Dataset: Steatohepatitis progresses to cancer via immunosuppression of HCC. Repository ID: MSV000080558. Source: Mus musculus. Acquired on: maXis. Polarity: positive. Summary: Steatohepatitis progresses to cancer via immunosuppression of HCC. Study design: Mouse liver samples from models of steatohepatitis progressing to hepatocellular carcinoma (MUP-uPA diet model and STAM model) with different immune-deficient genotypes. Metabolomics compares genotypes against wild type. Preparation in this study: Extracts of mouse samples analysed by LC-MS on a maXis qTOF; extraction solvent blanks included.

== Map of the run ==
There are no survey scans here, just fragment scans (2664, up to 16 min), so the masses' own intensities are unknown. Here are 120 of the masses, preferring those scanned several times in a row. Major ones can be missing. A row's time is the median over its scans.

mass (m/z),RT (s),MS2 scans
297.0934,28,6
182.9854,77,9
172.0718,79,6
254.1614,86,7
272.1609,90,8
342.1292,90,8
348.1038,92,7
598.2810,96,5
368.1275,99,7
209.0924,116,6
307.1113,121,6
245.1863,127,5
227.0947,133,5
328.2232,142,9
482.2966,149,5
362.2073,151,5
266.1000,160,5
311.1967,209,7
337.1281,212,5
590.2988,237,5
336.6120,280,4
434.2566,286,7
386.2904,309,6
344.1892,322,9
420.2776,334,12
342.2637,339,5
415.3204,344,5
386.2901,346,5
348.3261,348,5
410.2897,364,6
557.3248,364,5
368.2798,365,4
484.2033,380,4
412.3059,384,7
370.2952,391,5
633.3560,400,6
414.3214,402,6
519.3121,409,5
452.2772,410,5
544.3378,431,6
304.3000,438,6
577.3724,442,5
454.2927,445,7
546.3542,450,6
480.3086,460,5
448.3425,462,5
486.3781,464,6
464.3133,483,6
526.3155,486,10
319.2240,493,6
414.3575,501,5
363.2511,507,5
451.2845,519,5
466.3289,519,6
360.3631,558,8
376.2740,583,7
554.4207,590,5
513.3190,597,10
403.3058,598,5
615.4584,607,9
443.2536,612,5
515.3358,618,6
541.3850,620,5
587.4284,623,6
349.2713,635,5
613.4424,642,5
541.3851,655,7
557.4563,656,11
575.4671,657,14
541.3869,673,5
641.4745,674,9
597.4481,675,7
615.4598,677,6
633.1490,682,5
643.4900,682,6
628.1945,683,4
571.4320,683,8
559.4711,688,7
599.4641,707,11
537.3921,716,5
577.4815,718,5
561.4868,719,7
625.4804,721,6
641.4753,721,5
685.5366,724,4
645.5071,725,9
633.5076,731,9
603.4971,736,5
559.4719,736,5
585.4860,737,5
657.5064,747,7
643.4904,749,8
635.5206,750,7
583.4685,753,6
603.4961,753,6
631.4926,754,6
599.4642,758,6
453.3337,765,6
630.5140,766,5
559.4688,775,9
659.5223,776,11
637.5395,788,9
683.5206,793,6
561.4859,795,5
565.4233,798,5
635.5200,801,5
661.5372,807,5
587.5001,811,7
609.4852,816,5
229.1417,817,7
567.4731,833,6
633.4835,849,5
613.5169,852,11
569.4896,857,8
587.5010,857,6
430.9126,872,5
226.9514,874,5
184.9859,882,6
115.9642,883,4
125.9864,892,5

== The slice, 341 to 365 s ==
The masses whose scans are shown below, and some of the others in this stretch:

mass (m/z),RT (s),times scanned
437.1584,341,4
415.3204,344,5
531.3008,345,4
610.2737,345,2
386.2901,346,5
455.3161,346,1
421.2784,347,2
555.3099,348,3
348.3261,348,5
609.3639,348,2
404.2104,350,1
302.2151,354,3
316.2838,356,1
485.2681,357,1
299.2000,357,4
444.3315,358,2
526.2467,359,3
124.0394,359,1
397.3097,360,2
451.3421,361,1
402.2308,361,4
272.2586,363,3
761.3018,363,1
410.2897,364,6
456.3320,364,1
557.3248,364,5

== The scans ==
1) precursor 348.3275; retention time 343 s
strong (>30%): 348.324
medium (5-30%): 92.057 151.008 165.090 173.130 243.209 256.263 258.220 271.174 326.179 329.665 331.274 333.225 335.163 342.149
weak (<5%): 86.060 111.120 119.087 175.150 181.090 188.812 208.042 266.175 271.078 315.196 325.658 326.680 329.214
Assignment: Tentative composition C23H42NO+. A better scan would help confirm this.

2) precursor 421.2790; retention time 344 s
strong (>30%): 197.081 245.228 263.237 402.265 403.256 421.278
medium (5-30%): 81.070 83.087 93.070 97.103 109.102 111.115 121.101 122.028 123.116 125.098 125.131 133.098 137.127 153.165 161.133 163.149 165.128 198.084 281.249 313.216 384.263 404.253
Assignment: Precursor loses NH3 to 404.253. Low-mass fragments fit 163.149 C12H19+, 161.133 C12H17+, 153.165 C11H21+, 125.131 C9H17+, 111.115 C8H15+, 109.102 C8H13+, 93.070 C7H9+, 83.087 C6H11+.

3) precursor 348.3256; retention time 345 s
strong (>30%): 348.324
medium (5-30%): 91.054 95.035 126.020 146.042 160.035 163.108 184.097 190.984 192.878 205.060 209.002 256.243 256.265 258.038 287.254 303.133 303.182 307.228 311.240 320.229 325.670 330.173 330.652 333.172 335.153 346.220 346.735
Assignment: Tentative composition C23H42NO+. A better scan would help confirm this.

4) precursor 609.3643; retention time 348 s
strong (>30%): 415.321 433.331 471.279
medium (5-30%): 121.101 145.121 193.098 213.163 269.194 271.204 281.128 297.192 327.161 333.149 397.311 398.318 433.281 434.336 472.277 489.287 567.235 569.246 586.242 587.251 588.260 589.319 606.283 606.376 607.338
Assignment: Tentative composition C33H53O10+.
Fragment ions: 489.287 C28H41O7+; 433.331 C27H45O4+; 433.281 C22H41O8+; 415.321 C27H43O3+; 397.311 C27H41O2+; 333.149 C22H21O3+; 327.161 C20H23O4+; 297.192 C13H29O7+; 271.204 C19H27O+; 213.163 C16H21+; 145.121 C8H17O2+; 121.101 C9H13+

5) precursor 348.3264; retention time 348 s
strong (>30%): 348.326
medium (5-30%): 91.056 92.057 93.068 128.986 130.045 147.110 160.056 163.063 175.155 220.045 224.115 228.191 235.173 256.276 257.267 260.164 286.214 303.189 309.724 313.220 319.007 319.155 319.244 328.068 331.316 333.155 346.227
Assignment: Tentative composition C23H42NO+. A better scan would help confirm this.

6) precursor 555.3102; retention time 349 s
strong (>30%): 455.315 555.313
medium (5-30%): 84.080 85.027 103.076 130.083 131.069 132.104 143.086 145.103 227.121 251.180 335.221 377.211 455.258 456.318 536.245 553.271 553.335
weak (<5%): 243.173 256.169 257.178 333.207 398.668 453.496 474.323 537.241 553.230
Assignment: Low-mass fragments fit 143.086 C11H11+, 84.080 C5H10N+.

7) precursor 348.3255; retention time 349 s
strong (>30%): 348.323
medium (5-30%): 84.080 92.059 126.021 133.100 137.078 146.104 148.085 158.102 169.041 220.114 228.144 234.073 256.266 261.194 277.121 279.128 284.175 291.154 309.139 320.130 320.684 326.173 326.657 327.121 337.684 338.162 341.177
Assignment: Tentative composition C23H42NO+. A better scan would help confirm this.

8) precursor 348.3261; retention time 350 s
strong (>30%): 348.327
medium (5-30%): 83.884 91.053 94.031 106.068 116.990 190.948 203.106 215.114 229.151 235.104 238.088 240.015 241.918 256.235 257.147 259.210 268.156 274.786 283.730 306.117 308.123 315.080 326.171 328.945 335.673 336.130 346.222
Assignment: Tentative composition C23H42NO+. A better scan would help confirm this. Much of the strong signal is not assigned to this ion.

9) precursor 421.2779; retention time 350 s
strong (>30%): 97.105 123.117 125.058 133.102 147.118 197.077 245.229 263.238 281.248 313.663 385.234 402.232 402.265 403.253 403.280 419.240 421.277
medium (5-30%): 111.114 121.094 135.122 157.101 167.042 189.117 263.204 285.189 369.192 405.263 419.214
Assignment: Low-mass fragments fit 123.117 C9H15+.

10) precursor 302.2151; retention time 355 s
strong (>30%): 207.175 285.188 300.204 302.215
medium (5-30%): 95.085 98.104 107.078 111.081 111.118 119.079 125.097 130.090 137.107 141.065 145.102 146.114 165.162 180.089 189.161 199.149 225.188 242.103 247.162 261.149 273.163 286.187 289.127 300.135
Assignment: Tentative composition C16H32NO2S+. A better scan would help confirm this.
Fragment ions: 302.215 C16H32NO2S+ precursor; 285.188 C16H29O2S+; 207.175 C14H23O+; 165.162 C12H21+; 145.102 C11H13+; 125.097 C8H13O+; 111.118 C8H15+; 111.081 C7H11O+; 95.085 C7H11+

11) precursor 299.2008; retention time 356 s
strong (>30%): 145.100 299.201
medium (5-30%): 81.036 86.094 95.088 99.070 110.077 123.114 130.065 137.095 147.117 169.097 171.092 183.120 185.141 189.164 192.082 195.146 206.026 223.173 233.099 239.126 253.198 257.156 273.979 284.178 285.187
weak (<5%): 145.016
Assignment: Tentative composition C20H27O2+.

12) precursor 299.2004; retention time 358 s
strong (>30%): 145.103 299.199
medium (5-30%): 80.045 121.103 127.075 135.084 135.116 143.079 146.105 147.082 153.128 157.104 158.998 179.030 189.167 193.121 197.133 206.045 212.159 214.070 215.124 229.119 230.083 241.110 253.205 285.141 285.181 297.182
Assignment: Tentative composition C20H27O2+.

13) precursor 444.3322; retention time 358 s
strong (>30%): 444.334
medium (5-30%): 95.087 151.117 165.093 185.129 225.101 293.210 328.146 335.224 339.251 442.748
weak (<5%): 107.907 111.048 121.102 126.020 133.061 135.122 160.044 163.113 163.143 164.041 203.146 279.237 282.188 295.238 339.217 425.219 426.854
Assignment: Low-mass fragments fit 163.143 C7H19N2O2+, 121.102 C9H13+, 95.087 C7H11+.

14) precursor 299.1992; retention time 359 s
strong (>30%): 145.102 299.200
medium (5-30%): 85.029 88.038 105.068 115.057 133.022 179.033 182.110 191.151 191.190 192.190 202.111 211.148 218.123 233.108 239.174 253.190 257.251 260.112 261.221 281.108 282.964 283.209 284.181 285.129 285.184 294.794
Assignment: The ion is C20H27O2+. A better scan would help confirm this.

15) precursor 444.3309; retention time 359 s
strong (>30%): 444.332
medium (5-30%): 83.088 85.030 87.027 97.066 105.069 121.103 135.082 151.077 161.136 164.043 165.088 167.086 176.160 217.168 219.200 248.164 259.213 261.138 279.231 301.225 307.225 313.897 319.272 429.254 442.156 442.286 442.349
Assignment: Low-mass fragments fit 121.103 C9H13+, 97.066 C6H9O+, 85.030 C4H5O2+.

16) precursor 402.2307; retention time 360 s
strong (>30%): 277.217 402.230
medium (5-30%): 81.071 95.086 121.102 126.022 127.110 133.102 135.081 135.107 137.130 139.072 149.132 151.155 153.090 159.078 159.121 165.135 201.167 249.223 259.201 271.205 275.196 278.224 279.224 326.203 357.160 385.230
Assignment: Likely formula C20H35NO5S ([M+H]+, ion C20H36NO5S+). Likely class: Fatty Acyls.
Fragment ions: 402.230 C20H36NO5S+ precursor; 271.205 C19H27O+; 249.223 C17H29O+; 201.167 C12H25S+; 159.121 C9H19S+; 153.090 C9H13O2+; 149.132 C11H17+; 135.081 C9H11O+; 133.102 C10H13+; 127.110 C8H15O+; 126.022 C2H8NO3S+; 121.102 C9H13+; 95.086 C7H11+; 81.071 C6H9+

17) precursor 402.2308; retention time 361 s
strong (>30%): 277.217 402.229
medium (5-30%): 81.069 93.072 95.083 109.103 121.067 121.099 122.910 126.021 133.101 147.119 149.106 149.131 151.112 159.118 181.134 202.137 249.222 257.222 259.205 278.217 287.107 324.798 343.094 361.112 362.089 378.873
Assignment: Likely formula C20H35NO5S ([M+H]+, ion C20H36NO5S+).
Fragment ions: 402.229 C20H36NO5S+ precursor; 278.217 C14H32NO2S+; 259.205 C18H27O+; 249.222 C17H29O+; 159.118 C12H15+; 151.112 C10H15O+; 149.131 C11H17+; 147.119 C8H19S+; 133.101 C10H13+; 126.021 C2H8NO3S+; 121.067 C5H13OS+; 81.069 C6H9+

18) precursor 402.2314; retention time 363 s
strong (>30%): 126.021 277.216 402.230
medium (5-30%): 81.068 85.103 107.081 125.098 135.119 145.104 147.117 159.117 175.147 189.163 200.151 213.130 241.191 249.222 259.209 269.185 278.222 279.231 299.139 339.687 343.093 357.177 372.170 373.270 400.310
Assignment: Likely formula C20H35NO5S ([M+H]+, ion C20H36NO5S+).
Fragment ions: 402.230 C20H36NO5S+ precursor; 279.231 C18H31O2+; 259.209 C15H31OS+; 249.222 C17H29O+; 213.130 C12H21OS+; 189.163 C14H21+; 175.147 C13H19+; 159.117 C12H15+; 147.117 C11H15+; 145.104 C8H17S+; 126.021 C2H8NO3S+

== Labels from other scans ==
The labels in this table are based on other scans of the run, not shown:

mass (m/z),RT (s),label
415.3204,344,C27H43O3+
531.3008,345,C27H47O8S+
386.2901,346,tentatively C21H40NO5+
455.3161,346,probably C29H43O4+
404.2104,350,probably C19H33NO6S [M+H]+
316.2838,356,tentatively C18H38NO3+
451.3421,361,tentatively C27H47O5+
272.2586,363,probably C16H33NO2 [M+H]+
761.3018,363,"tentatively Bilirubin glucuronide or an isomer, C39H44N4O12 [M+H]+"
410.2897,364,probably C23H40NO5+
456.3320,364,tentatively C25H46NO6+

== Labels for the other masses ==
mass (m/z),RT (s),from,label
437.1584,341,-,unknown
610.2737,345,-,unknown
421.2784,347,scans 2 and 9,unknown
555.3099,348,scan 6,unknown
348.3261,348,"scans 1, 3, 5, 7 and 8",tentatively C23H42NO+
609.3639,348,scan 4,tentatively C33H53O10+
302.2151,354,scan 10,tentatively C16H32NO2S+
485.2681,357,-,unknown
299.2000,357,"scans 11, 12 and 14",tentatively C20H27O2+
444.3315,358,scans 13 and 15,unknown
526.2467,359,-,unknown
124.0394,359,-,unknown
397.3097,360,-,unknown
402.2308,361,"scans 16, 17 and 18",probably C20H35NO5S [M+H]+
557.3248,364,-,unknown